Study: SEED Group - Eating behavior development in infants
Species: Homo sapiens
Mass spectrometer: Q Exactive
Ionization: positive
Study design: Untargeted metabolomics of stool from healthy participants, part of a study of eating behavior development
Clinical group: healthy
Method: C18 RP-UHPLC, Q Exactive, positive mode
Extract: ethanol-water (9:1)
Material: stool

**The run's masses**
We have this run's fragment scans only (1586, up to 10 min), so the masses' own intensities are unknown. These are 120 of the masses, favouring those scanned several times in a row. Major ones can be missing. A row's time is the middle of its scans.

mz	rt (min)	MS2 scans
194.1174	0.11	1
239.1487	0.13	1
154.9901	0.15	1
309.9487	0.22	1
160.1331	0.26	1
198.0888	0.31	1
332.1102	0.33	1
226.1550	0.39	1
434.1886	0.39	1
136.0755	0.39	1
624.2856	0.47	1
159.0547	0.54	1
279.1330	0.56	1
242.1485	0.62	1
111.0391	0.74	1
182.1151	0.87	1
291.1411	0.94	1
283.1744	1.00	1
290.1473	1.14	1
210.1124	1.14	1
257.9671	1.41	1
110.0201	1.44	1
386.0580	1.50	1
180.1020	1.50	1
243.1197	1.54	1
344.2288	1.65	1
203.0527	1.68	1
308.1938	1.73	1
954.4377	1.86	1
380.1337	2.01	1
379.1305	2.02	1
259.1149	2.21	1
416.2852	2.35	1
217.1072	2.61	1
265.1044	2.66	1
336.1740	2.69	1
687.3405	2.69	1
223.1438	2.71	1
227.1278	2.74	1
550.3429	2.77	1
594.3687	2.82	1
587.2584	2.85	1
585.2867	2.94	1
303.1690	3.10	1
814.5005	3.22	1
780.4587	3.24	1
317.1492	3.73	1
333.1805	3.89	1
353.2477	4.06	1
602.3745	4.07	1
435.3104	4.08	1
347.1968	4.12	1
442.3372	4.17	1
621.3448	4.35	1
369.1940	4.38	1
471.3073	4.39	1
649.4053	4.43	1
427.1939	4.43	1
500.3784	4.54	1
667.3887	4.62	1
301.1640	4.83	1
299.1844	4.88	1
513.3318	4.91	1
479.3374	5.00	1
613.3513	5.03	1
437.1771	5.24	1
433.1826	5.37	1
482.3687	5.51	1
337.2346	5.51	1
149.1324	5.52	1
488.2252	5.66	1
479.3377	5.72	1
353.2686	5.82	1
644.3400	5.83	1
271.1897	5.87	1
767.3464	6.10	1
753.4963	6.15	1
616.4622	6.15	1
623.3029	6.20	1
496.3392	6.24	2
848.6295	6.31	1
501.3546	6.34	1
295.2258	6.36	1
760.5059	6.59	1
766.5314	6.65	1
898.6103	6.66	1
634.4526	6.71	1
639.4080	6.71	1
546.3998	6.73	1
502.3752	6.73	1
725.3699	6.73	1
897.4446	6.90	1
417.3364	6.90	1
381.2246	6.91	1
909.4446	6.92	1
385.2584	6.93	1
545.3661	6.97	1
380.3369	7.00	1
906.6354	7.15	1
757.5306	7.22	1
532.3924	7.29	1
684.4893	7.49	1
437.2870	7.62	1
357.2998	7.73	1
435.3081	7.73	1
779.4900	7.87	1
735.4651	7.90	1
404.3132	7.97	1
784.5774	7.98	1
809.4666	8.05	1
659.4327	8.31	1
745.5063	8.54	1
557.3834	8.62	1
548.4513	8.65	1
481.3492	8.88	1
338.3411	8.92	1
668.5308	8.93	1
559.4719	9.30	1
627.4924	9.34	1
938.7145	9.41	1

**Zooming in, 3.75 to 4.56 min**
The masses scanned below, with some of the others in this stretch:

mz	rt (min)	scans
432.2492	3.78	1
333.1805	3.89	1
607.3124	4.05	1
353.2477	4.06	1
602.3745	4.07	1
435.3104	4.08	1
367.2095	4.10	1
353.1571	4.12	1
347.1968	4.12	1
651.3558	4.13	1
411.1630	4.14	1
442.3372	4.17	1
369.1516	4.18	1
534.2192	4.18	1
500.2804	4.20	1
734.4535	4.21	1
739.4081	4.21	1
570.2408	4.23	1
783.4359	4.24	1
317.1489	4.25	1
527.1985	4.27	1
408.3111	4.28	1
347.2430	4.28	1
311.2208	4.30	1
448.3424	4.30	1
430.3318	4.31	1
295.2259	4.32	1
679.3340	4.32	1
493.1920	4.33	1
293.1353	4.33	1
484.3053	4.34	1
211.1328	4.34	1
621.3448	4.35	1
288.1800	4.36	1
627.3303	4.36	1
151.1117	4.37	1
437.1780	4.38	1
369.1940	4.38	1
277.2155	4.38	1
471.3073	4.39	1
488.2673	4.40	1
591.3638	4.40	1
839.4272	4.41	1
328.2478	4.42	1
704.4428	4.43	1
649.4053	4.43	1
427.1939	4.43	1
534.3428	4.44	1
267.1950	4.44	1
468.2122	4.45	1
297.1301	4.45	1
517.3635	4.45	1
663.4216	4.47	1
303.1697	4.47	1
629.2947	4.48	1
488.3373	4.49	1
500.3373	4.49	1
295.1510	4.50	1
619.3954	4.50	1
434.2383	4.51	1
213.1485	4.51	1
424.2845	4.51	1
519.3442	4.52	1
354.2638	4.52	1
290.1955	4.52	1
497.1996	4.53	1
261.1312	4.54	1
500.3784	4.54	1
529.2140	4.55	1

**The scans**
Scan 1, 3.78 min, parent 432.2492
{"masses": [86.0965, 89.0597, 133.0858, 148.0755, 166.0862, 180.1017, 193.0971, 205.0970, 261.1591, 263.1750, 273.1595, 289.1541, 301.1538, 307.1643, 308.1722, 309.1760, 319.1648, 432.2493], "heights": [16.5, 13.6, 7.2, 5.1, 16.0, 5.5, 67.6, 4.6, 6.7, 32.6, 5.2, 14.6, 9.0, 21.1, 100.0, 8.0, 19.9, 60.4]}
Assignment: Tentative formulas, best first: C23H34N3O5+ 0.85. Top candidate: [M+H]+ of C23H33N3O5. Under C23H34N3O5+: assigned product ions: 319.1648 C17H23N2O4+, 307.1643 C16H23N2O4+, 301.1538 C17H21N2O3+, 289.1541 C16H21N2O3+, 273.1595 C16H21N2O2+, 263.1750 C15H23N2O2+, 261.1591 C15H21N2O2+, 205.0970 C11H13N2O2+, 193.0971 C10H13N2O2+, 180.1017 C10H14NO2+, 166.0862 C9H12NO2+, 148.0755 C9H10NO+, 86.0965 C5H12N+.

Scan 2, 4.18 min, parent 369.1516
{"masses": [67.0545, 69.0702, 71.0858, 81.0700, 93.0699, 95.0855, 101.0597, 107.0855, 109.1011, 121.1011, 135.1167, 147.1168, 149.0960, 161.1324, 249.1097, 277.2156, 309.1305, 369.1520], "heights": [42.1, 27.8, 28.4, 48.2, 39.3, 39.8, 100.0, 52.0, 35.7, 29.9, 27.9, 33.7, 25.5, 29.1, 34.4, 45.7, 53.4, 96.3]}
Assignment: Ion formula probably C16H26NaO8+. Estimated probability 0.63.
Assigned peaks: 67.0545 = C5H7+; 69.0702 = C5H9+; 71.0858 = C5H11+; 81.0700 = C6H9+; 93.0699 = C7H9+; 95.0855 = C7H11+; 101.0597 = C5H9O2+; 107.0855 = C8H11+; 109.1011 = C8H13+; 121.1011 = C9H13+; 135.1167 = C10H15+; 147.1168 = C11H15+; 149.0960 = C10H13O+; 161.1324 = C12H17+; 249.1097 = C12H18NaO4+; 309.1305 = C14H22NaO6+; 369.1520 = C16H26NaO8+ (precursor)

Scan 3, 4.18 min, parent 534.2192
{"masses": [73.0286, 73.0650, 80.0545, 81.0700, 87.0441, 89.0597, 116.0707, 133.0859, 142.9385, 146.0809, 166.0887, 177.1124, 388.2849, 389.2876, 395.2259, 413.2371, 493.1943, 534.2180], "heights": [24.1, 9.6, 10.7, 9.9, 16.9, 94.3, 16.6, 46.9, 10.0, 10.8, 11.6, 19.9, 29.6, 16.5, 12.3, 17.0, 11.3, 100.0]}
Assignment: Small ions: 146.0809 C6H12NO3+, 116.0707 C5H10NO2+, 89.0597 C4H9O2+, 87.0441 C4H7O2+, 81.0700 C6H9+, 73.0650 C4H9O+, 73.0286 C3H5O2+.

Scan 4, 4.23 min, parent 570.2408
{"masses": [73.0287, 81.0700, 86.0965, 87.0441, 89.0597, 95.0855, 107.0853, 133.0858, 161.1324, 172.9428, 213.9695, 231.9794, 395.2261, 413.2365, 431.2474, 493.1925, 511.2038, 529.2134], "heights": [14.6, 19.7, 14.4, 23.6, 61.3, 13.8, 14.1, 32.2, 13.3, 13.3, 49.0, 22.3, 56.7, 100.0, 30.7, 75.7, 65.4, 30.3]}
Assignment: Small ions: 161.1324 C12H17+, 107.0853 C8H11+, 95.0855 C7H11+, 89.0597 C4H9O2+, 87.0441 C4H7O2+, 86.0965 C5H12N+, 81.0700 C6H9+, 73.0287 C3H5O2+.

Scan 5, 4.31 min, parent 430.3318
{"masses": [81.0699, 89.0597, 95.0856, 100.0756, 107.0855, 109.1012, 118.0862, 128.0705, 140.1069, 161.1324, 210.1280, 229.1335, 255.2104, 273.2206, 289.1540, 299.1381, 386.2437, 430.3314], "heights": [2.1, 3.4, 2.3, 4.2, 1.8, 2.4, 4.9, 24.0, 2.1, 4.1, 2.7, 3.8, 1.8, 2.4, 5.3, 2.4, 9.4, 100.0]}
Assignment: Ion formula probably C27H44NO3+. Estimated probability 0.77.
Assigned peaks: 81.0699 = C6H9+; 95.0856 = C7H11+; 100.0756 = C5H10NO+; 107.0855 = C8H11+; 109.1012 = C8H13+; 118.0862 = C5H12NO2+; 128.0705 = C6H10NO2+; 140.1069 = C8H14NO+; 161.1324 = C12H17+; 210.1280 = C15H16N+; 255.2104 = C19H27+; 273.2206 = C19H29O+; 430.3314 = C27H44NO3+ (precursor)

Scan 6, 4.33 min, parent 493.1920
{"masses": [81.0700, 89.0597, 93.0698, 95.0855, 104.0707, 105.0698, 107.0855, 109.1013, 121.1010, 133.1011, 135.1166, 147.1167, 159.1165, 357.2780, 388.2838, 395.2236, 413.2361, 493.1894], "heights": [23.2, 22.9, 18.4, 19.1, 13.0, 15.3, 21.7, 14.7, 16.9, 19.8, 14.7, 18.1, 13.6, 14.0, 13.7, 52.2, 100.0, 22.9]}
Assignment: Mass differences fit SO3 to 413.2361. Small ions: 159.1165 C12H15+, 147.1167 C11H15+, 135.1166 C10H15+, 121.1010 C9H13+, 109.1013 C8H13+, 107.0855 C8H11+, 105.0698 C8H9+, 104.0707 C4H10NO2+, 95.0855 C7H11+, 93.0698 C7H9+, 89.0597 C4H9O2+, 81.0700 C6H9+.

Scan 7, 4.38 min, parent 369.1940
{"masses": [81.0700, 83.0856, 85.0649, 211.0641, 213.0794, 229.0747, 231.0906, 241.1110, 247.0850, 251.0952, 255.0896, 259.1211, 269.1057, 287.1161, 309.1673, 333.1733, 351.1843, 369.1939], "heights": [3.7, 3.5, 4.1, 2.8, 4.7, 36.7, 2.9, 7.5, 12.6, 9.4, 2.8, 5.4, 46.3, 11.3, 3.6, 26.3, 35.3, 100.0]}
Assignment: Tentative formulas, best first: C19H30ClN2O3+ 0.21. Mass differences fit H2O to 351.1843, 2 H2O to 333.1733. Small ions: 85.0649 C5H9O+, 83.0856 C6H11+, 81.0700 C6H9+.

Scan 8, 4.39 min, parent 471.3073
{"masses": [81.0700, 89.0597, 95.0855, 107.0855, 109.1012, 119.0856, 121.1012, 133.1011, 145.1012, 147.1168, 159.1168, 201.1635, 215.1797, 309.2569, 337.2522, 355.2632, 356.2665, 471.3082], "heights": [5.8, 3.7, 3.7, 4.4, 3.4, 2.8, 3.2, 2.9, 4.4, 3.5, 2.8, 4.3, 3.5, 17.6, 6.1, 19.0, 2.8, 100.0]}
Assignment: Ion formula probably C27H44NaO5+. This ion alone may not settle the call. Estimated probability 0.85.
Assigned peaks: 81.0700 = C6H9+; 95.0855 = C7H11+; 107.0855 = C8H11+; 109.1012 = C8H13+; 119.0856 = C9H11+; 121.1012 = C9H13+; 145.1012 = C11H13+; 147.1168 = C11H15+; 159.1168 = C12H15+; 201.1635 = C15H21+; 215.1797 = C16H23+; 309.2569 = C23H33+; 337.2522 = C24H33O+; 355.2632 = C24H35O2+; 471.3082 = C27H44NaO5+ (precursor)

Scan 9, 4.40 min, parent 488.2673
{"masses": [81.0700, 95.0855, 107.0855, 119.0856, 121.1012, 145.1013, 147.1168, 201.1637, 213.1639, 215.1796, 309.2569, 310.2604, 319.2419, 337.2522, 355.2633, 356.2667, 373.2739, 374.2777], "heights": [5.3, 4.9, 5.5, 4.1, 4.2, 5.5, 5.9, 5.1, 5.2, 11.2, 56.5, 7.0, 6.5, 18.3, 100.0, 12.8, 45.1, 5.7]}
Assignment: Likely formula C24H38O7S ([M+NH4]+, ion C24H42NO7S+).

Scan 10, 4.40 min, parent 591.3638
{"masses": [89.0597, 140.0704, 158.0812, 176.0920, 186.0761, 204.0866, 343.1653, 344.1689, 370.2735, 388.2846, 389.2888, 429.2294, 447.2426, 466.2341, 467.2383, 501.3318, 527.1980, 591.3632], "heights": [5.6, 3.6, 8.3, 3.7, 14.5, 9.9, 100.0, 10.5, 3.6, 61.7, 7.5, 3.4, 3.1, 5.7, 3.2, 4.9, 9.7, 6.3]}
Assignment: Likely formula C32H50N2O8 ([M+H]+, ion C32H51N2O8+). Estimated probability 0.75.
Assigned peaks: 158.0812 = C7H12NO3+; 186.0761 = C8H12NO4+; 204.0866 = C8H14NO5+; 343.1653 = C19H23N2O4+; 388.2846 = C24H38NO3+; 501.3318 = C29H45N2O5+; 591.3632 = C32H51N2O8+ (precursor)

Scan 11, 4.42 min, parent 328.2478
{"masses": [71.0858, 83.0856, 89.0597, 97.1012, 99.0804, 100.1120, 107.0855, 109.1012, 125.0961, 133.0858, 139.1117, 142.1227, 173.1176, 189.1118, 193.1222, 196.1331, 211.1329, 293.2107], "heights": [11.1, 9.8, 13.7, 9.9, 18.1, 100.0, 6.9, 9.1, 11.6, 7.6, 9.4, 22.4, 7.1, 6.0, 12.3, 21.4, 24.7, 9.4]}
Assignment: The ion is C18H34NO4+. Estimated probability 0.99.
Assigned peaks: 71.0858 = C5H11+; 83.0856 = C6H11+; 97.1012 = C7H13+; 99.0804 = C6H11O+; 100.1120 = C6H14N+; 107.0855 = C8H11+; 109.1012 = C8H13+; 125.0961 = C8H13O+; 139.1117 = C9H15O+; 142.1227 = C8H16NO+; 173.1176 = C9H17O3+; 189.1118 = C9H17O4+; 196.1331 = C11H18NO2+; 211.1329 = C12H19O3+; 293.2107 = C18H29O3+

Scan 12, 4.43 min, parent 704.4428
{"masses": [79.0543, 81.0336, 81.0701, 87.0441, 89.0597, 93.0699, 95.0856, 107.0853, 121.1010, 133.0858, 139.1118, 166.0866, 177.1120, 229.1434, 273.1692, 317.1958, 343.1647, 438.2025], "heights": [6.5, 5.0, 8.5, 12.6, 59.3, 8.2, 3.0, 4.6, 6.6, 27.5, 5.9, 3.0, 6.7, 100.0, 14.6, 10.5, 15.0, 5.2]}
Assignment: Likely formula C32H62O15 ([M+NH4]+, ion C32H66NO15+). Estimated probability 0.90.
Assigned peaks: 79.0543 = C6H7+; 81.0336 = C5H5O+; 81.0701 = C6H9+; 87.0441 = C4H7O2+; 89.0597 = C4H9O2+; 93.0699 = C7H9+; 107.0853 = C8H11+; 121.1010 = C9H13+; 139.1118 = C9H15O+; 177.1120 = C8H17O4+; 229.1434 = C12H21O4+; 273.1692 = C14H25O5+; 317.1958 = C16H29O6+
Structure candidates for C32H62O15 [M+NH4]+, most likely first: O=C(O)CCCCCCCCC(=O)OCCOCCOCCOCCOCCOCCOCCOCCOCCOCCOCCO (in silico) (12%); O=C(CCCCCCCCC(=O)OCCOCCOCCOCCOCCOCCO)OCCOCCOCCOCCOCCO (in silico) (4%); not listed (84%)

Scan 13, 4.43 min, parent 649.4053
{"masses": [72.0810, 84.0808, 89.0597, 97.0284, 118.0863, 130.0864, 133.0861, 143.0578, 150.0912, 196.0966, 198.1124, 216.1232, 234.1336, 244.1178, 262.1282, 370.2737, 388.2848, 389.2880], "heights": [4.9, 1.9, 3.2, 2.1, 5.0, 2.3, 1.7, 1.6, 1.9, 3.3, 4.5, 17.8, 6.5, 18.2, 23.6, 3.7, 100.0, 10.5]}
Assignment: Tentative formulas, best first: C35H57N2O9+ 0.31. Small ions: 118.0863 C5H12NO2+.

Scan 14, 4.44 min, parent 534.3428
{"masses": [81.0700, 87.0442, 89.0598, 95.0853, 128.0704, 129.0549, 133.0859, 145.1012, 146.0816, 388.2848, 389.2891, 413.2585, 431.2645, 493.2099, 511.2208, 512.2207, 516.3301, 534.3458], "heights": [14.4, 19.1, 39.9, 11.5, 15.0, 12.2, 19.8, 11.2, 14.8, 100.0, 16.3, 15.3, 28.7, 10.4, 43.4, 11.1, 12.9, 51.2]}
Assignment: Mass differences fit C6H10O4 to 388.2848. Small ions: 146.0816 C6H12NO3+, 145.1012 C11H13+, 129.0549 C6H9O3+, 128.0704 C6H10NO2+, 95.0853 C7H11+, 89.0598 C4H9O2+, 87.0442 C4H7O2+, 81.0700 C6H9+.

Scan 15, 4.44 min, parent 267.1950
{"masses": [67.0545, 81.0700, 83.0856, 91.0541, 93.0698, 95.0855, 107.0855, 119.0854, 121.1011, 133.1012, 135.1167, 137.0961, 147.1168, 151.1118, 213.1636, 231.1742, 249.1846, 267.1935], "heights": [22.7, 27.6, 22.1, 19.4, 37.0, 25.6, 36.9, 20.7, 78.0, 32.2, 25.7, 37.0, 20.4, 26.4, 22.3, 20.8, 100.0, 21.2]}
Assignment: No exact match. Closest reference: FA 18:2;O3 ([M+H-2H2O]+ 293.2111), shifted by -26.0157 (-C2H2). Ion formula C16H27O3+. The link is tentative.
Assigned peaks: 67.0545 = C5H7+; 81.0700 = C6H9+; 83.0856 = C6H11+; 91.0541 = C7H7+; 93.0698 = C7H9+; 95.0855 = C7H11+; 107.0855 = C8H11+; 119.0854 = C9H11+; 121.1011 = C9H13+; 135.1167 = C10H15+; 137.0961 = C9H13O+; 147.1168 = C11H15+; 151.1118 = C10H15O+; 213.1636 = C16H21+; 231.1742 = C16H23O+; 249.1846 = C16H25O2+; 267.1935 = C16H27O3+ (precursor)

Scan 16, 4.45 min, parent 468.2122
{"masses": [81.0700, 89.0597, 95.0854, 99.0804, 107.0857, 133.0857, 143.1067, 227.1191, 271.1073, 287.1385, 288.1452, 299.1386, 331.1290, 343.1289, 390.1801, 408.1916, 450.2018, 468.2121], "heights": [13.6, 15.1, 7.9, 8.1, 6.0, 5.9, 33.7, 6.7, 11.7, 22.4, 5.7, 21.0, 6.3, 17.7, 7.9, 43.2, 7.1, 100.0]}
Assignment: Likely formula C25H29N3O6 ([M+H]+, ion C25H30N3O6+). Estimated probability 0.98. Class: Tetrapyrroles and derivatives.
Assigned peaks: 81.0700 = C6H9+; 95.0854 = C7H11+; 99.0804 = C6H11O+; 107.0857 = C8H11+; 143.1067 = C8H15O2+; 271.1073 = C15H15N2O3+; 287.1385 = C16H19N2O3+; 288.1452 = C13H22NO6+; 299.1386 = C17H19N2O3+; 331.1290 = C17H19N2O5+; 343.1289 = C18H19N2O5+; 390.1801 = C23H24N3O3+; 408.1916 = C23H26N3O4+; 450.2018 = C25H28N3O5+; 468.2121 = C25H30N3O6+ (precursor)

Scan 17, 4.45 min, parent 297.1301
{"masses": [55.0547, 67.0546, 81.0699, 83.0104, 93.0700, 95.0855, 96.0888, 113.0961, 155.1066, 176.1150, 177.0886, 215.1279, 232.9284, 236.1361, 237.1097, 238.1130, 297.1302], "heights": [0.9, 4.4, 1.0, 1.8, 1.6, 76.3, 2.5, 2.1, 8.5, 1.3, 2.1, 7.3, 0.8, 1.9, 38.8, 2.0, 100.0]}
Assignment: Likely formula C13H22O6 ([M+Na]+, ion C13H22NaO6+). Estimated probability 0.87.
Assigned peaks: 67.0546 = C5H7+; 95.0855 = C7H11+; 155.1066 = C9H15O2+; 215.1279 = C11H19O4+; 237.1097 = C11H18NaO4+; 297.1302 = C13H22NaO6+ (precursor)
Structure candidates for C13H22O6 [M+Na]+, most likely first: (3,5-diacetyloxy-2,4-dimethylpentyl) acetate, CC(=O)OCC(C)C(OC(C)=O)C(C)COC(C)=O (5%); 2,2-bis(acetyloxymethyl)pentyl acetate, CCCC(COC(C)=O)(COC(C)=O)COC(C)=O (5%); 4,7-diacetyloxyheptyl acetate, CC(=O)OCCCC(CCCOC(C)=O)OC(C)=O (4%); not listed (86%)

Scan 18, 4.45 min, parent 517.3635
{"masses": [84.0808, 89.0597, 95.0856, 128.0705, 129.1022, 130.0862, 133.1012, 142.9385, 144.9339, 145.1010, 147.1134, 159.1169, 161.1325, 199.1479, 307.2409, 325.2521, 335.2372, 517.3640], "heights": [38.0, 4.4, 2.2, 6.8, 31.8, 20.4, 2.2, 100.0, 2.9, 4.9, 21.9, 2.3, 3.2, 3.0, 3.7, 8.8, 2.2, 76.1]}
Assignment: Ion formula probably C30H49N2O5+. Estimated probability 0.68.
Assigned peaks: 84.0808 = C5H10N+; 128.0705 = C6H10NO2+; 129.1022 = C6H13N2O+; 130.0862 = C6H12NO2+; 145.1010 = C11H13+; 147.1134 = C6H15N2O2+; 325.2521 = C23H33O+; 517.3640 = C30H49N2O5+ (precursor)
Structure candidates for C30H48N2O5 [M+H]+, most likely first: CC(CCC(=O)NC(CCCCN)C(=O)O)C1CCC2C3CCC4CC(=O)CCC4(C)C3CC(=O)C12C (in silico) (10%); CC(CCC(=O)NC(CCCCN)C(=O)O)C1CCC2C3C(=O)CC4CCCCC4(C)C3CC(=O)C12C (in silico) (4%); not listed (86%)

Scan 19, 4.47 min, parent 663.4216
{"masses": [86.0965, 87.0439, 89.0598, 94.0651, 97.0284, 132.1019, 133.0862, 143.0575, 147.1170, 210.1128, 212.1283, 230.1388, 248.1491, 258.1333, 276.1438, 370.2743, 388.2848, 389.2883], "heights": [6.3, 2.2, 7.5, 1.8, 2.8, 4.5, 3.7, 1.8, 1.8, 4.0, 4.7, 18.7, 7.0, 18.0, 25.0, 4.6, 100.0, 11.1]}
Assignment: Tentative formulas, best first: C36H59N2O9+ 0.29. Small ions: 89.0598 C4H9O2+, 86.0965 C5H12N+.

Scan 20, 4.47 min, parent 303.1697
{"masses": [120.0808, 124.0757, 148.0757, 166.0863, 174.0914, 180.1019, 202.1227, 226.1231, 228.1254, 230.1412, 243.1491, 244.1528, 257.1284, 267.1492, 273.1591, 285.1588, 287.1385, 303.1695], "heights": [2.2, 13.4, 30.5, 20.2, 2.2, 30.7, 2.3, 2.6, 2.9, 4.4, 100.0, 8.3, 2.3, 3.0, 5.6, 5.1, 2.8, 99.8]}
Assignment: [M+H]+ of C17H22N2O3; a weak lead is CCC1=C(C)C(=O)NC1=Cc1[nH]c(C)c(CCC(=O)O)c1C or something close to it. Estimated probability 0.52. Class: Tetrapyrroles and derivatives.
Assigned peaks: 124.0757 = C7H10NO+; 148.0757 = C9H10NO+; 166.0863 = C9H12NO2+; 180.1019 = C10H14NO2+; 243.1491 = C15H19N2O+; 273.1591 = C16H21N2O2+; 285.1588 = C17H21N2O2+; 303.1695 = C17H23N2O3+ (precursor)
Structure candidates for C17H22N2O3 [M+H]+, most likely first: CCC1=C(C)C(=O)NC1=Cc1[nH]c(C)c(CCC(=O)O)c1C (29%); CCC1=C(CC)C(=Cc2[nH]cc(CCC(=O)O)c2C)NC1=O (5%); CCC1=C(C)C(=O)NC1=Cc1cc(C)c(CCCC(=O)O)[nH]1 (4%); not listed (62%)

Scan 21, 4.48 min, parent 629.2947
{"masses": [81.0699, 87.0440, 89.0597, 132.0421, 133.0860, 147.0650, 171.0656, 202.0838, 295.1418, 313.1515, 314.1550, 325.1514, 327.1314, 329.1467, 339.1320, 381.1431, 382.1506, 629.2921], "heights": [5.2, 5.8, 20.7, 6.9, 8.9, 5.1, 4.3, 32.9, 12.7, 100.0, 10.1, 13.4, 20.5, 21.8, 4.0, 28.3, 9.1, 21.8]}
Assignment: Likely formula C33H42N4O7 ([M+Na]+, ion C33H42N4NaO7+). Estimated probability 0.79. Class: Tetrapyrroles and derivatives.
Assigned peaks: 81.0699 = C6H9+; 87.0440 = C4H7O2+; 132.0421 = C6H7NNaO+; 202.0838 = C10H13NNaO2+; 295.1418 = C16H20N2NaO2+; 339.1320 = C17H20N2NaO4+; 629.2921 = C33H42N4NaO7+ (precursor)

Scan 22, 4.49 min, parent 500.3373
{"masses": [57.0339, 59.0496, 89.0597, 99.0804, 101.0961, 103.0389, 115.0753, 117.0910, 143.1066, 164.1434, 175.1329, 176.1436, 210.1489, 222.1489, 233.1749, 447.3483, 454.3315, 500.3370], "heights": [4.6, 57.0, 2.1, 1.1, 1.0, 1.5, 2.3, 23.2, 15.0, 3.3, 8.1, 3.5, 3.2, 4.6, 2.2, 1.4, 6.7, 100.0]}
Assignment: Ion formula probably C30H46NO5+. A better scan would help confirm this. Estimated probability 0.83.
Assigned peaks: 57.0339 = C3H5O+; 59.0496 = C3H7O+; 117.0910 = C6H13O2+; 143.1066 = C8H15O2+; 164.1434 = C11H18N+; 175.1329 = C9H19O3+; 176.1436 = C12H18N+; 210.1489 = C12H20NO2+; 222.1489 = C13H20NO2+; 454.3315 = C29H44NO3+; 500.3370 = C30H46NO5+ (precursor)

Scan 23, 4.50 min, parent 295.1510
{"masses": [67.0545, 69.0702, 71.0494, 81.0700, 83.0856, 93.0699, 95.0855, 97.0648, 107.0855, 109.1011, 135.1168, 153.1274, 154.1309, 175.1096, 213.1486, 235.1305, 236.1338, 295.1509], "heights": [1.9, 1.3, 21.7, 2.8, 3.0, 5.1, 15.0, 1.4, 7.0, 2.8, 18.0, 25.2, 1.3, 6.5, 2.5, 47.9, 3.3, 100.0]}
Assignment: Likely formula C14H24O5 ([M+Na]+, ion C14H24NaO5+). A better scan would help confirm this. Estimated probability 0.84.
Assigned peaks: 67.0545 = C5H7+; 71.0494 = C4H7O+; 81.0700 = C6H9+; 83.0856 = C6H11+; 93.0699 = C7H9+; 95.0855 = C7H11+; 107.0855 = C8H11+; 109.1011 = C8H13+; 135.1168 = C10H15+; 153.1274 = C10H17O+; 175.1096 = C10H16NaO+; 213.1486 = C12H21O3+; 235.1305 = C12H20NaO3+; 295.1509 = C14H24NaO5+ (precursor)

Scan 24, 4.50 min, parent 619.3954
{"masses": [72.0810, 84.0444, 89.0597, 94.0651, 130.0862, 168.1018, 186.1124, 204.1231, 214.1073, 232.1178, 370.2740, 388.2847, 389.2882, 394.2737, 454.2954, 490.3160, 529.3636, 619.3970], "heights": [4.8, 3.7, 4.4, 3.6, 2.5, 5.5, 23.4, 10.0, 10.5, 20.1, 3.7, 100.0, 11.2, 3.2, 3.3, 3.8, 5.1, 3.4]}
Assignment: Tentative formulas, best first: C34H55N2O8+ 0.35.

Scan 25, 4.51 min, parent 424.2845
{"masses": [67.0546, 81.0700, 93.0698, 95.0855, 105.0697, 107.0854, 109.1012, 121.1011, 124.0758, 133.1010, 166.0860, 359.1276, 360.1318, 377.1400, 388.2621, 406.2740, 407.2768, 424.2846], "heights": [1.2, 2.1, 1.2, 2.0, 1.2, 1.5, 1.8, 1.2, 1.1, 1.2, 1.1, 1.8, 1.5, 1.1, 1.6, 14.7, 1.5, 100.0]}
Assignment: Ion formula probably C27H38NO3+. Estimated probability 0.70.
Assigned peaks: 67.0546 = C5H7+; 81.0700 = C6H9+; 93.0698 = C7H9+; 95.0855 = C7H11+; 105.0697 = C8H9+; 107.0854 = C8H11+; 109.1012 = C8H13+; 121.1011 = C9H13+; 124.0758 = C7H10NO+; 166.0860 = C9H12NO2+; 388.2621 = C27H34NO+; 406.2740 = C27H36NO2+; 424.2846 = C27H38NO3+ (precursor)

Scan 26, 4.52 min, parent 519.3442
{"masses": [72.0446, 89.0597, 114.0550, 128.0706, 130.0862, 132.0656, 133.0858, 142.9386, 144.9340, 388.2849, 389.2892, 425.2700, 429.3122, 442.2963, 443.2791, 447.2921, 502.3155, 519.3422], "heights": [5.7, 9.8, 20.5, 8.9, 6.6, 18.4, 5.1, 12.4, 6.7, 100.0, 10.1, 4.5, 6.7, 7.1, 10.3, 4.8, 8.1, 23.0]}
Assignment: Ion formula probably C29H47N2O6+. A better scan would help confirm this. Estimated probability 0.81.
Assigned peaks: 72.0446 = C3H6NO+; 114.0550 = C5H8NO2+; 128.0706 = C6H10NO2+; 130.0862 = C6H12NO2+; 132.0656 = C5H10NO3+; 388.2849 = C24H38NO3+; 425.2700 = C27H37O4+; 429.3122 = C26H41N2O3+; 442.2963 = C27H40NO4+; 443.2791 = C27H39O5+; 502.3155 = C29H44NO6+; 519.3422 = C29H47N2O6+ (precursor)

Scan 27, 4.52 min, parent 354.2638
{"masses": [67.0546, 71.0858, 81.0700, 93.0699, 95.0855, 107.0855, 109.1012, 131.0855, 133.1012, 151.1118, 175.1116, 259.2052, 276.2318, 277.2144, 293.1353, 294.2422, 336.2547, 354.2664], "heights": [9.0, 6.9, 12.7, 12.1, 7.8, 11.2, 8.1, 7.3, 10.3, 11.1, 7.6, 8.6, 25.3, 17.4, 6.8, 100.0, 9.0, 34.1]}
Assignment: The ion is C20H36NO4+. Estimated probability 1.00.
Assigned peaks: 67.0546 = C5H7+; 71.0858 = C5H11+; 81.0700 = C6H9+; 93.0699 = C7H9+; 95.0855 = C7H11+; 107.0855 = C8H11+; 109.1012 = C8H13+; 131.0855 = C10H11+; 151.1118 = C10H15O+; 175.1116 = C12H15O+; 259.2052 = C18H27O+; 276.2318 = C18H30NO+; 294.2422 = C18H32NO2+; 336.2547 = C20H34NO3+; 354.2664 = C20H36NO4+ (precursor)

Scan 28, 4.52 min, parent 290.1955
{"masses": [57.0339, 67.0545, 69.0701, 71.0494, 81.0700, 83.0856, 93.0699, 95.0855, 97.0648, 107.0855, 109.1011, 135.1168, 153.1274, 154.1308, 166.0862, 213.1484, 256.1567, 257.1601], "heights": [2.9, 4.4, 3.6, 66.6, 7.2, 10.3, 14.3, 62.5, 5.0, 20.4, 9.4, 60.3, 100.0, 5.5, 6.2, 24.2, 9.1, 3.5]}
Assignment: Appears at about the same time as scan 23, and together they fit one molecule, C14H24O5, as [M+Na]+ there and [M+NH4]+ here. That would make the ion C14H28NO5+.
Assigned peaks: 67.0545 = C5H7+; 71.0494 = C4H7O+; 81.0700 = C6H9+; 83.0856 = C6H11+; 93.0699 = C7H9+; 95.0855 = C7H11+; 97.0648 = C6H9O+; 107.0855 = C8H11+; 109.1011 = C8H13+; 135.1168 = C10H15+; 153.1274 = C10H17O+; 213.1484 = C12H21O3+

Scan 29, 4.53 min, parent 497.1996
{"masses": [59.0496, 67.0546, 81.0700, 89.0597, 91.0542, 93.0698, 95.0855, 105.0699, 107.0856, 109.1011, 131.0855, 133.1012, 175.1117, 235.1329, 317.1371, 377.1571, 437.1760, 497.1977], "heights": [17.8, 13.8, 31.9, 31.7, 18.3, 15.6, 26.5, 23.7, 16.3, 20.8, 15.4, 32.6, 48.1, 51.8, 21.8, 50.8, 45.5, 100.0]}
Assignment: Ion formula probably C22H34NaO11+. Estimated probability 0.56.
Assigned peaks: 59.0496 = C3H7O+; 67.0546 = C5H7+; 81.0700 = C6H9+; 89.0597 = C4H9O2+; 91.0542 = C7H7+; 93.0698 = C7H9+; 95.0855 = C7H11+; 105.0699 = C8H9+; 107.0856 = C8H11+; 109.1011 = C8H13+; 131.0855 = C10H11+; 175.1117 = C12H15O+; 235.1329 = C14H19O3+; 317.1371 = C16H22NaO5+; 377.1571 = C18H26NaO7+; 497.1977 = C22H34NaO11+ (precursor)

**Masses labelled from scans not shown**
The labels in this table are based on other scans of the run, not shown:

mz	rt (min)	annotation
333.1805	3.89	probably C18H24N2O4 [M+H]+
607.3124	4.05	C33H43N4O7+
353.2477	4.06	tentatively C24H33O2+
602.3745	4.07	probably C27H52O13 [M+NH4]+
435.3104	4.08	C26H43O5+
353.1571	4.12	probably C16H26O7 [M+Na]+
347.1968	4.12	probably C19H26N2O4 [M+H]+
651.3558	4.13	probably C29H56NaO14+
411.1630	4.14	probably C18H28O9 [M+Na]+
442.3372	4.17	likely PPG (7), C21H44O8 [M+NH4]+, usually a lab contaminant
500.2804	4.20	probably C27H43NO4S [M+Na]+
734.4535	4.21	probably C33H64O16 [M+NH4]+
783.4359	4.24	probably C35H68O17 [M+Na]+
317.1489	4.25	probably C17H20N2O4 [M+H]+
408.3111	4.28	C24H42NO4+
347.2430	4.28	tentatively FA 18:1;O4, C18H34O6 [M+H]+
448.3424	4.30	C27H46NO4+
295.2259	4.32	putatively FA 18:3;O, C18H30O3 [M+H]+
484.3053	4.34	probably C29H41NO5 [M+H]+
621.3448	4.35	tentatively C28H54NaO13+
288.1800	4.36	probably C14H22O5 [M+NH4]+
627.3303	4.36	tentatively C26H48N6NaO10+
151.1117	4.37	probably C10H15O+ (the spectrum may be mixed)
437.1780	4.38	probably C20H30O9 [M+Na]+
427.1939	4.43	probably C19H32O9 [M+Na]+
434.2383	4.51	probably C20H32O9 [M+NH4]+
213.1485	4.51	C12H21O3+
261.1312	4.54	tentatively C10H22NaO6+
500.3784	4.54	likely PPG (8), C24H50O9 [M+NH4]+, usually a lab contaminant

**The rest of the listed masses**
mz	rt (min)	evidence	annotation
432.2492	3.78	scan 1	not assigned
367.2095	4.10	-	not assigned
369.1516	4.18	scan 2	tentatively C16H26NaO8+
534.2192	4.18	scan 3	not assigned
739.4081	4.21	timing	probably [M+Na]+ of the molecule that gives 734.4535 (C33H64O16)
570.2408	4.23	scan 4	not assigned
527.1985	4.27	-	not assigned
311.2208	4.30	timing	probably [M+H-2H2O]+ of the molecule that gives 347.2430 (tentatively FA 18:1;O4)
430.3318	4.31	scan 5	tentatively C27H44NO3+
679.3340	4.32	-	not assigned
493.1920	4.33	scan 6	not assigned
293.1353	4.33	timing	probably [M+Na]+ of the molecule that gives 288.1800 (C14H22O5)
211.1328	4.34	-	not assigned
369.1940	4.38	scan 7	not assigned
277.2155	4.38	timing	probably [M+H-H2O]+ of the molecule that gives 295.2259 (putatively FA 18:3;O)
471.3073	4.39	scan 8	tentatively C27H44NaO5+
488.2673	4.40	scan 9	probably C24H38O7S [M+NH4]+
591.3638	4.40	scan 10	probably C32H50N2O8 [M+H]+
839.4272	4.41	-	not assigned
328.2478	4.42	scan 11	C18H34NO4+
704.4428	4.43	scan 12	probably C32H62O15 [M+NH4]+
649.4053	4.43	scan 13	not assigned
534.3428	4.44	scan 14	not assigned
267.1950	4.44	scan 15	C16H27O3+
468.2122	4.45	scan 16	probably C25H29N3O6 [M+H]+
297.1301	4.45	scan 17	probably C13H22O6 [M+Na]+
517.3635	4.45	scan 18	tentatively C30H49N2O5+
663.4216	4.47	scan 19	not assigned
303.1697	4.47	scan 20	tentatively CCC1=C(C)C(=O)NC1=Cc1[nH]c(C)c(CCC(=O)O)c1C or an isomer, C17H22N2O3 [M+H]+
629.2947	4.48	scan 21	probably C33H42N4O7 [M+Na]+
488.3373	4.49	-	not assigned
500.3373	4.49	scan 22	tentatively C30H46NO5+
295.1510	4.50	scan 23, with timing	probably [M+Na]+ of the molecule that gives 290.1955 (C14H24O5)
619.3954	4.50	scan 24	not assigned
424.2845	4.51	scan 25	tentatively C27H38NO3+
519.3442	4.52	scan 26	tentatively C29H47N2O6+
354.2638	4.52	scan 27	C20H36NO4+
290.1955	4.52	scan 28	probably C14H24O5 [M+NH4]+
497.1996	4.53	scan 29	tentatively C22H34NaO11+
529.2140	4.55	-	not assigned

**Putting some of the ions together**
- At 4.21 min, 2 masses probably come from one molecule, C33H64O16: 734.4535 [M+NH4]+ and 739.4081 [M+Na]+.
- At 4.28 min, 2 masses probably come from one molecule, tentatively FA 18:1;O4 (C18H34O6): 347.2430 [M+H]+ and 311.2208 [M+H-2H2O]+.
- At 4.32 min, 2 masses probably come from one molecule, putatively FA 18:3;O (C18H30O3): 295.2259 [M+H]+ and 277.2155 [M+H-H2O]+.
- At 4.36 min, 2 masses probably come from one molecule, C14H22O5: 288.1800 [M+NH4]+ and 293.1353 [M+Na]+.
- At 4.52 min, 2 masses probably come from one molecule, C14H24O5: 290.1955 [M+NH4]+ and 295.1510 [M+Na]+.